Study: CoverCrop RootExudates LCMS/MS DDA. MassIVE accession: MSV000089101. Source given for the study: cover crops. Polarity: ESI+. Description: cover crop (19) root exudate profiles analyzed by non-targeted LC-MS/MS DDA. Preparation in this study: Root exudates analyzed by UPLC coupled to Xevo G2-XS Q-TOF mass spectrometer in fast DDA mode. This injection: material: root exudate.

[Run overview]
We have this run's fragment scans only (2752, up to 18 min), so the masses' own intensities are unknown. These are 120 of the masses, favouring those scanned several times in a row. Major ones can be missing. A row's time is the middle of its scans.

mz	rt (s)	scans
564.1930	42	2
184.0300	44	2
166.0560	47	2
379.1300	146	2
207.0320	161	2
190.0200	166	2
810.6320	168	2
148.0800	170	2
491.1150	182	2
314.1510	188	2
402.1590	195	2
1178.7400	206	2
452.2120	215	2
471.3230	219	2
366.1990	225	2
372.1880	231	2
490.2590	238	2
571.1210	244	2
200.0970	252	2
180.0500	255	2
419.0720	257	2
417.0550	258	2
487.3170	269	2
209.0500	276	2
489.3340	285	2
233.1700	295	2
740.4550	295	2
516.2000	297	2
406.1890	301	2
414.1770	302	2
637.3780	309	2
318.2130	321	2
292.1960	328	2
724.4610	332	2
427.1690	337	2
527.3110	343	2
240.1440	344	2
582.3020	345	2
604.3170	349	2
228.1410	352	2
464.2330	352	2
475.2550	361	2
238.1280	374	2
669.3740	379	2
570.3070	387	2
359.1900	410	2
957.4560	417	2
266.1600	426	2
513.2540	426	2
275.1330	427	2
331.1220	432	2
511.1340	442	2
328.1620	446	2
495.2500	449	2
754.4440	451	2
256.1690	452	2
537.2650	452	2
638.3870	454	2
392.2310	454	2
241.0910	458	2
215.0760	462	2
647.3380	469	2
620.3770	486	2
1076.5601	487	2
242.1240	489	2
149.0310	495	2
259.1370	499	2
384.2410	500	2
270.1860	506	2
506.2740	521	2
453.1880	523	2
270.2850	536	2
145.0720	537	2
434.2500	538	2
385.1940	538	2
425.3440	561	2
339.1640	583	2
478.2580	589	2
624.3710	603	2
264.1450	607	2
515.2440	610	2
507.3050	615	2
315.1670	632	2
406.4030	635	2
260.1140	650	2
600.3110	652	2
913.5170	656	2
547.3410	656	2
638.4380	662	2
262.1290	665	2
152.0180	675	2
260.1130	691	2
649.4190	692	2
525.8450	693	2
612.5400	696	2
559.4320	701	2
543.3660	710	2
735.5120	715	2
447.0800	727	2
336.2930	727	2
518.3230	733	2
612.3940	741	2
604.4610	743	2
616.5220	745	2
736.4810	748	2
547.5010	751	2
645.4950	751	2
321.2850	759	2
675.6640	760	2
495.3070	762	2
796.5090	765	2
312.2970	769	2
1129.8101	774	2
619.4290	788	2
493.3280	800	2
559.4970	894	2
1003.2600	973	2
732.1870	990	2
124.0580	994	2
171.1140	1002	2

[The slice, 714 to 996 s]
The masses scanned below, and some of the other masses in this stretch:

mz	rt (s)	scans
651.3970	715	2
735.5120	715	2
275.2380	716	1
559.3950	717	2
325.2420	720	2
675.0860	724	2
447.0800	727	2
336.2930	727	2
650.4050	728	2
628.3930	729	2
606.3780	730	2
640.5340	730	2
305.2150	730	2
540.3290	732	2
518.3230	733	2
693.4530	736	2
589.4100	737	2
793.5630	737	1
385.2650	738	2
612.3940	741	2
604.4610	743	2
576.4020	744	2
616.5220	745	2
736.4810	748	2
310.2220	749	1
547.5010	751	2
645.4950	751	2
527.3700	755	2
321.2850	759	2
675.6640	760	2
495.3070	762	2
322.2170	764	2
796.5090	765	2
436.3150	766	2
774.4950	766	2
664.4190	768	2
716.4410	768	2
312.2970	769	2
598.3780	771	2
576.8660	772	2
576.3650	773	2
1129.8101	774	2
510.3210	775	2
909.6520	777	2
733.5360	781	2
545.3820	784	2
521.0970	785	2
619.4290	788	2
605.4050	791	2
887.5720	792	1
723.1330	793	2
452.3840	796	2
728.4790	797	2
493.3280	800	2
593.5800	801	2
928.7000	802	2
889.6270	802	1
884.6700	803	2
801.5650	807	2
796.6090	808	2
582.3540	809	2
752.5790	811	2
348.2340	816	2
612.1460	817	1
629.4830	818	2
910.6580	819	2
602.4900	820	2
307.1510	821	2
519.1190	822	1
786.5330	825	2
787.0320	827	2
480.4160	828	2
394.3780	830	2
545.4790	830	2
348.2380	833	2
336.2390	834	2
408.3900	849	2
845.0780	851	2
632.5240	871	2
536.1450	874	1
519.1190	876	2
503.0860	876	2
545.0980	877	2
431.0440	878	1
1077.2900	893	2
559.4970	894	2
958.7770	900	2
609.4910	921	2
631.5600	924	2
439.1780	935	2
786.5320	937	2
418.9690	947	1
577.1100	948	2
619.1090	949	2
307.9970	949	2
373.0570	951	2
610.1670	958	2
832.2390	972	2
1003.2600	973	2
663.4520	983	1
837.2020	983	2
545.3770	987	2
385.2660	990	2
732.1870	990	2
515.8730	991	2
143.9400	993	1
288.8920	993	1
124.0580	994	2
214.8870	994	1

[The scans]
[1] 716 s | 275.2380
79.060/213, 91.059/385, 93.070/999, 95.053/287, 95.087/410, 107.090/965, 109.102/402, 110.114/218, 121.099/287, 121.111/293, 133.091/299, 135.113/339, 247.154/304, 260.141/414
Tentative composition C19H31O+. Some main peaks are unassigned, so the spectrum may be mixed.

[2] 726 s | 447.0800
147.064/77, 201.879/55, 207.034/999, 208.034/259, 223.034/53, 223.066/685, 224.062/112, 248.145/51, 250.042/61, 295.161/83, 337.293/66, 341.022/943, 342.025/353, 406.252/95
Likely siloxane background ion.

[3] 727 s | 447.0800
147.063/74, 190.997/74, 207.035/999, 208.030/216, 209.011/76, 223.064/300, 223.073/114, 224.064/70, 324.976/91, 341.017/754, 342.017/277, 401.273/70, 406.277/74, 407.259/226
Likely siloxane background ion.

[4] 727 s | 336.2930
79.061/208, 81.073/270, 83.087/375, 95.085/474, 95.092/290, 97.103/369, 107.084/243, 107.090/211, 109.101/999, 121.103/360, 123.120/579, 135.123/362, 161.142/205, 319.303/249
Tentative composition C21H38NO2+.

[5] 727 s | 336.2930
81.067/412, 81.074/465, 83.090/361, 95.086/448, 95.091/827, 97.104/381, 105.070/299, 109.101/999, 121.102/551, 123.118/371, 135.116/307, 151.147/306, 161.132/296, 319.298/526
Tentative composition C21H38NO2+. A better scan would help confirm this. Some main peaks are unassigned, so the spectrum may be mixed.

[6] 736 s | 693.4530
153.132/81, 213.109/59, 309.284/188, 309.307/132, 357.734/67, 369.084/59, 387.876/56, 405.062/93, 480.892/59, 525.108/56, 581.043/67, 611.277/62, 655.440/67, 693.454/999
Tentative composition C37H66NaO10+. Another ion of the same compound would help confirm this.

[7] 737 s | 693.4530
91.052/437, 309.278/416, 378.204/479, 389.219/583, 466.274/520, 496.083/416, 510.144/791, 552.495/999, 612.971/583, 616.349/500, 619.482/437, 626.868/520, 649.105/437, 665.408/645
Tentative composition C37H66NaO10+. Another ion of the same compound would help confirm this.

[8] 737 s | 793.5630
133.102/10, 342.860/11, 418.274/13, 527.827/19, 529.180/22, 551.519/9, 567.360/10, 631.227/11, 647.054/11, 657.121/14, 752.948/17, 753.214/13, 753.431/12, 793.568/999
Composition C40H82NaO13+; not identified further. Another ion of the same compound would help confirm this.

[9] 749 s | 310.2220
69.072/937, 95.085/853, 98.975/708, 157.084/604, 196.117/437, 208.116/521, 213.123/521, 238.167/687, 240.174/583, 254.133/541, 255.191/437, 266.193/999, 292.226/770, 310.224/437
Tentative composition C14H32NO6+. This spectrum alone may not be enough to confirm it.

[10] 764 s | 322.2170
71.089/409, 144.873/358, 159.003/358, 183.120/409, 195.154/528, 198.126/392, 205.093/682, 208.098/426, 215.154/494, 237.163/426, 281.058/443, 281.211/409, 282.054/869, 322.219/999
Likely siloxane background ion. A better scan would help confirm this.

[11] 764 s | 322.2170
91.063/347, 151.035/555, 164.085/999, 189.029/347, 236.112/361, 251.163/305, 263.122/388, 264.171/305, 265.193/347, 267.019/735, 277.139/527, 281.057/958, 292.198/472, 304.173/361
Likely siloxane background ion. A better scan would help confirm this.

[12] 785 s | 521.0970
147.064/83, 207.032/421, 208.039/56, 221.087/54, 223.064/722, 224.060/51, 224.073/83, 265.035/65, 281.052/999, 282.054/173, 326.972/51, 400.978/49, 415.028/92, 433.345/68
Likely siloxane background ion.

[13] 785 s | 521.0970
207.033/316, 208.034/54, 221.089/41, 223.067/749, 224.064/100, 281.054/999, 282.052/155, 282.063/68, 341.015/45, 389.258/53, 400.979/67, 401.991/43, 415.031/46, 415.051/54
Likely siloxane background ion.

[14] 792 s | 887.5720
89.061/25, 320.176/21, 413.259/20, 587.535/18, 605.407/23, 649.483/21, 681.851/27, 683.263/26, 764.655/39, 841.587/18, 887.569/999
Tentative composition C45H84NaO15+. Another ion of the same compound would help confirm this.

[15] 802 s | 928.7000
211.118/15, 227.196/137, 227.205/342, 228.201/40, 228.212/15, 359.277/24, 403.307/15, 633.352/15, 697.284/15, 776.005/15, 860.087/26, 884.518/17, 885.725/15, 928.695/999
Tentative composition C48H98NO15+. A better scan would help confirm this.

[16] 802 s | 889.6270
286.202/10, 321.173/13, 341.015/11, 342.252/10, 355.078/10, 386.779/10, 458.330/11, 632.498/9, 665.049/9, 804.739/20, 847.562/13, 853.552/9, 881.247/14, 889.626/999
Tentative composition C46H90NaO14+. Another ion of the same compound would help confirm this.

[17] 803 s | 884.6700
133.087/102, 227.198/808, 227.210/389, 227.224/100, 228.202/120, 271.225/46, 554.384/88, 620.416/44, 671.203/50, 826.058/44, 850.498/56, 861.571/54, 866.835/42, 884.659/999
[M+NH4]+ of C46H90O14; probably CCCCCCCCCCCC(=O)OCCOCCOCCOCCOCCOCCOCCOCCOCCOCCOCCOC(=O)CCCCCCCCCCC or a near isomer. A better scan would help confirm this.
Fragment ions: 133.087 = C6H13O3+; 227.198 = C14H27O2+; 271.225 = C16H31O3+; 884.659 = C46H94NO14+ (precursor)

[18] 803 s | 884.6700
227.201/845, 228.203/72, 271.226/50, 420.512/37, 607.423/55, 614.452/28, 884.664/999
[M+NH4]+ of C46H90O14; probably CCCCCCCCCCCC(=O)OCCOCCOCCOCCOCCOCCOCCOCCOCCOCCOCCOC(=O)CCCCCCCCCCC or a near isomer. A better scan would help confirm this.
Fragment ions: 227.201 = C14H27O2+; 271.226 = C16H31O3+; 884.664 = C46H94NO14+ (precursor)

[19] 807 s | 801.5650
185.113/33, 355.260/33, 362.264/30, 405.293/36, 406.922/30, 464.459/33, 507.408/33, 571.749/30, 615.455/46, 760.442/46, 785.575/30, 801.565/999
Tentative composition C42H82NaO12+. Another ion of the same compound would help confirm this.

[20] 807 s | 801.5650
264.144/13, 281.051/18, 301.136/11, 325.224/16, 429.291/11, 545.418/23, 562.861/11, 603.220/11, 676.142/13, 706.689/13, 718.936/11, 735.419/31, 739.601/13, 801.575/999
Tentative composition C42H82NaO12+. Another ion of the same compound would help confirm this.

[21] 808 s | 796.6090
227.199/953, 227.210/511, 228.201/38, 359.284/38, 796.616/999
[M+NH4]+ of C42H82O12; probably CCCCCCCCCCCC(=O)OCCOCCOCCOCCOCCOCCOCCOCCOCCOC(=O)CCCCCCCCCCC or a near isomer. A better scan would help confirm this.
Fragment ions: 227.199 = C14H27O2+; 796.616 = C42H86NO12+ (precursor)

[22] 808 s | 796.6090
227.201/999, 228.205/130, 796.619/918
[M+NH4]+ of C42H82O12; probably CCCCCCCCCCCC(=O)OCCOCCOCCOCCOCCOCCOCCOCCOCCOC(=O)CCCCCCCCCCC or a near isomer.
Fragment ions: 227.201 = C14H27O2+; 796.619 = C42H86NO12+ (precursor)

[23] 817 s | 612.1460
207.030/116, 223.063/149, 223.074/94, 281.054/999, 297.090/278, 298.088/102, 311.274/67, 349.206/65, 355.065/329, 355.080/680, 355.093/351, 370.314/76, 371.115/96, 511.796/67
Likely siloxane background ion. A better scan would help confirm this.

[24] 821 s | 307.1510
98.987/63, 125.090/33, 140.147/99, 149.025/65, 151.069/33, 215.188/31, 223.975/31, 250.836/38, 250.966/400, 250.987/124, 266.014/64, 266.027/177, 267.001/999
Likely siloxane background ion.

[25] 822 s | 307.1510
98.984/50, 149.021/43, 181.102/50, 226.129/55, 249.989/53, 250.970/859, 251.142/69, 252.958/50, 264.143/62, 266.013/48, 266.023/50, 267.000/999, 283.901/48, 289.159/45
Likely siloxane background ion.

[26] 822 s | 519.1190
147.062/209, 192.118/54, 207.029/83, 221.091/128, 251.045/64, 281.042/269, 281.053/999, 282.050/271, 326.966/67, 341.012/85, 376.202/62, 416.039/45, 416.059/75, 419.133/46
Likely siloxane background ion.

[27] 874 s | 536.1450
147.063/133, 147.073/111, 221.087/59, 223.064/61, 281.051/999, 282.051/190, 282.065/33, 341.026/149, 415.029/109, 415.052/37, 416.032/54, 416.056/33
Likely siloxane background ion.

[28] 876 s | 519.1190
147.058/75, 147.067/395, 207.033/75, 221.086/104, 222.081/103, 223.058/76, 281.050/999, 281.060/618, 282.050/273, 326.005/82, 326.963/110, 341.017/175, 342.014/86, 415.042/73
Likely siloxane background ion.

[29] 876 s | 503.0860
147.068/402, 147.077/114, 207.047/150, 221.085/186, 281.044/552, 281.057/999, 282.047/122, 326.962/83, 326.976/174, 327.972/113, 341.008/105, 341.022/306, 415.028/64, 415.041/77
Likely siloxane background ion.

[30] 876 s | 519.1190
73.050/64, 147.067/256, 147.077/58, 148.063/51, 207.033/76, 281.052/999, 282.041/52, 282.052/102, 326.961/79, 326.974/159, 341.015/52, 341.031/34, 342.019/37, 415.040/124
Likely siloxane background ion.

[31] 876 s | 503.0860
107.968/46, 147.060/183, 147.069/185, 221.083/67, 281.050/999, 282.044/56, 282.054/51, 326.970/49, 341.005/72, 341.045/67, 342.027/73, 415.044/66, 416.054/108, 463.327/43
Likely siloxane background ion.

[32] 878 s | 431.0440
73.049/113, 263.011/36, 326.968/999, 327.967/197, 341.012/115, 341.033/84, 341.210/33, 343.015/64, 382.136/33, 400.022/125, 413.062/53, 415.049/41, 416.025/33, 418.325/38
Likely inorganic or metal-containing ion. A better scan would help confirm this.

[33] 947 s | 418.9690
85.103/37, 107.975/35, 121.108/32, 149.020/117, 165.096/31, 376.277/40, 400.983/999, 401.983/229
Likely inorganic or metal-containing ion. A better scan would help confirm this.

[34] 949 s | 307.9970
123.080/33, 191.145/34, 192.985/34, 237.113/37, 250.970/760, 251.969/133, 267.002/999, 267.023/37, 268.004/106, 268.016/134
Likely siloxane background ion.

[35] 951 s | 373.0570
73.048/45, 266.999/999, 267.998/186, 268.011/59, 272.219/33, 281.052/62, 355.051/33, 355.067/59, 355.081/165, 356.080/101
Likely siloxane background ion.

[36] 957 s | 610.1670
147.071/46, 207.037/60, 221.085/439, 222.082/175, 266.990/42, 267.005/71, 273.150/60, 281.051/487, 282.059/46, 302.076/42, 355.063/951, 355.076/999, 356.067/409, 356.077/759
Likely siloxane background ion. A better scan would help confirm this.

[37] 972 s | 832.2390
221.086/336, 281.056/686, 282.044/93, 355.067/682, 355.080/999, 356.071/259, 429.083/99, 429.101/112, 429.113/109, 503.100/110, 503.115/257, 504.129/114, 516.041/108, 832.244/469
Likely siloxane background ion. A better scan would help confirm this.

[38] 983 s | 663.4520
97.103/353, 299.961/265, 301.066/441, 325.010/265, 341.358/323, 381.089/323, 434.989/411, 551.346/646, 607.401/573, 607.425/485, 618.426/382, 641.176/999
Tentative composition C42H64O4P+. A better scan would help confirm this.

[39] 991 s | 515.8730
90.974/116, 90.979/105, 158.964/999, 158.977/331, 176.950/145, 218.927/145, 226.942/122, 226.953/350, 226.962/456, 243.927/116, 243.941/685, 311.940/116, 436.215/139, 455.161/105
Likely inorganic or metal-containing ion.

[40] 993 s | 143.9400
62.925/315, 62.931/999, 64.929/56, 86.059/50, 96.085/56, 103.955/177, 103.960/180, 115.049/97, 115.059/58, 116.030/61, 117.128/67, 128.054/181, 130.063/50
Likely inorganic or metal-containing ion.

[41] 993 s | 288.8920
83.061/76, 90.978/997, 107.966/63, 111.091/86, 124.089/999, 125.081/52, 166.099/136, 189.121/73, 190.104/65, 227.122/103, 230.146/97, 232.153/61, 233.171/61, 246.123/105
Likely inorganic or metal-containing ion. A better scan would help confirm this.

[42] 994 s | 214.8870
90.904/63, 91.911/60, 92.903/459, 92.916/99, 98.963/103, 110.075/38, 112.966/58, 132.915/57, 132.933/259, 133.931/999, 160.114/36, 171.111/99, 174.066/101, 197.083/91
Likely inorganic or metal-containing ion.

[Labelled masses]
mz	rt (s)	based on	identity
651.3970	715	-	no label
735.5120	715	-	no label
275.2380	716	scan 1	tentatively C19H31O+ (the spectrum may be mixed)
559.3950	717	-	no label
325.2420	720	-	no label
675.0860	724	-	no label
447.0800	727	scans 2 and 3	probably a siloxane background ion
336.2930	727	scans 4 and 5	tentatively C21H38NO2+
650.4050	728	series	likely a PEG-type polymer or detergent, one of a series with steps of C2H4O
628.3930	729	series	likely a PEG-type polymer or detergent, one of a series with steps of C2H4O
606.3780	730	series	likely a PEG-type polymer or detergent, one of a series with steps of C2H4O
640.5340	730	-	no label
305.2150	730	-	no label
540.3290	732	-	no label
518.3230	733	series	likely a PEG-type polymer or detergent, one of a series with steps of C2H4O
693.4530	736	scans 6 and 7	tentatively C37H66NaO10+
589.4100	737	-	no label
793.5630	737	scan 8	probably C40H82NaO13+
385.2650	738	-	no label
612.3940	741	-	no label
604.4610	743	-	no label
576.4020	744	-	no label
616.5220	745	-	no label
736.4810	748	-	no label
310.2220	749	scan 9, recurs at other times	tentatively C14H32NO6+ (perhaps background, or a peak's tail)
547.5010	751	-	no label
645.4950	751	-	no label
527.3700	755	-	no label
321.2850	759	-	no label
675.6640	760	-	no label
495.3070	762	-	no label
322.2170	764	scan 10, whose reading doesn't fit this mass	no label
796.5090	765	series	likely a PEG-type polymer or detergent, one of a series with steps of C2H4O
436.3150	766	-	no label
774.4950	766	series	likely a PEG-type polymer or detergent, one of a series with steps of C2H4O
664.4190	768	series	likely a PEG-type polymer or detergent, one of a series with steps of C2H4O
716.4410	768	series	likely a PEG-type polymer or detergent, one of a series with steps of C2H4O
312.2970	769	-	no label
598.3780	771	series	likely a PEG-type polymer or detergent, one of a series with steps of C2H4O
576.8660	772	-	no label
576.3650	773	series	likely a PEG-type polymer or detergent, one of a series with steps of C2H4O
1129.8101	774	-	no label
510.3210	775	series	likely a PEG-type polymer or detergent, one of a series with steps of C2H4O
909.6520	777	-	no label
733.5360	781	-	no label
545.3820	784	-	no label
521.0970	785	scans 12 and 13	probably a siloxane background ion
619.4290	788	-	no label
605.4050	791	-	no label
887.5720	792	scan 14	tentatively C45H84NaO15+
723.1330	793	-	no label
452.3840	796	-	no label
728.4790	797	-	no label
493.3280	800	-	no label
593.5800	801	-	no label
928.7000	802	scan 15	tentatively C48H98NO15+
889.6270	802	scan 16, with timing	probably [M+Na]+ of the molecule that gives 884.6700 (C46H90O14), usually a lab contaminant
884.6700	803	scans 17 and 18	likely CCCCCCCCCCCC(=O)OCCOCCOCCOCCOCCOCCOCCOCCOCCOCCOCCOC(=O)CCCCCCCCCCC or an isomer, C46H90O14 [M+NH4]+, usually a lab contaminant
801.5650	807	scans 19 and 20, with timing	probably [M+Na]+ of the molecule that gives 796.6090 (C42H82O12), usually a lab contaminant
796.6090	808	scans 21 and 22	likely CCCCCCCCCCCC(=O)OCCOCCOCCOCCOCCOCCOCCOCCOCCOC(=O)CCCCCCCCCCC or an isomer, C42H82O12 [M+NH4]+, usually a lab contaminant
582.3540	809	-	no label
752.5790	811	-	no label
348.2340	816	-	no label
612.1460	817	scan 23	probably a siloxane background ion
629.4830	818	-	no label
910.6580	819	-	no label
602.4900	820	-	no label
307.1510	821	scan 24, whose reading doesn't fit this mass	no label
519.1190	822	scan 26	probably a siloxane background ion
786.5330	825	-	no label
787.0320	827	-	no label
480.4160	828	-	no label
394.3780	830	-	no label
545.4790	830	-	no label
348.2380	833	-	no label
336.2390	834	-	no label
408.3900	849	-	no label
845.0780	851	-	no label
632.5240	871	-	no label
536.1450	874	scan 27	probably a siloxane background ion
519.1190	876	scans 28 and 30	probably a siloxane background ion
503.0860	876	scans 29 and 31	probably a siloxane background ion
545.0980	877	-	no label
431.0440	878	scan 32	probably an inorganic or metal-containing ion
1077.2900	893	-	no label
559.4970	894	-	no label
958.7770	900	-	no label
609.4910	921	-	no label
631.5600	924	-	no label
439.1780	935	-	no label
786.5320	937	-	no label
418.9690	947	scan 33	probably an inorganic or metal-containing ion
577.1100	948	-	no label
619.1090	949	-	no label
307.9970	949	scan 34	probably a siloxane background ion
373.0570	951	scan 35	probably a siloxane background ion
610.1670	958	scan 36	probably a siloxane background ion
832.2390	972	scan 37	probably a siloxane background ion
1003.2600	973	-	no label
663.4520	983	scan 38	tentatively C42H64O4P+
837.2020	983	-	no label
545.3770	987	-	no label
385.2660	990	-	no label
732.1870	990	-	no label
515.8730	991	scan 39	probably an inorganic or metal-containing ion
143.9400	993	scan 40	probably an inorganic or metal-containing ion
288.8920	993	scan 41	probably an inorganic or metal-containing ion
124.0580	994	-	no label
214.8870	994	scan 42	probably an inorganic or metal-containing ion

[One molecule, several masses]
- At 803 s, 2 masses probably come from one molecule, likely CCCCCCCCCCCC(=O)OCCOCCOCCOCCOCCOCCOCCOCCOCCOCCOCCOC(=O)CCCCCCCCCCC or an isomer (C46H90O14), usually a lab contaminant: 884.6700 [M+NH4]+ and 889.6270 [M+Na]+.
- At 808 s, 2 masses probably come from one molecule, likely CCCCCCCCCCCC(=O)OCCOCCOCCOCCOCCOCCOCCOCCOCCOC(=O)CCCCCCCCCCC or an isomer (C42H82O12), usually a lab contaminant: 796.6090 [M+NH4]+ and 801.5650 [M+Na]+.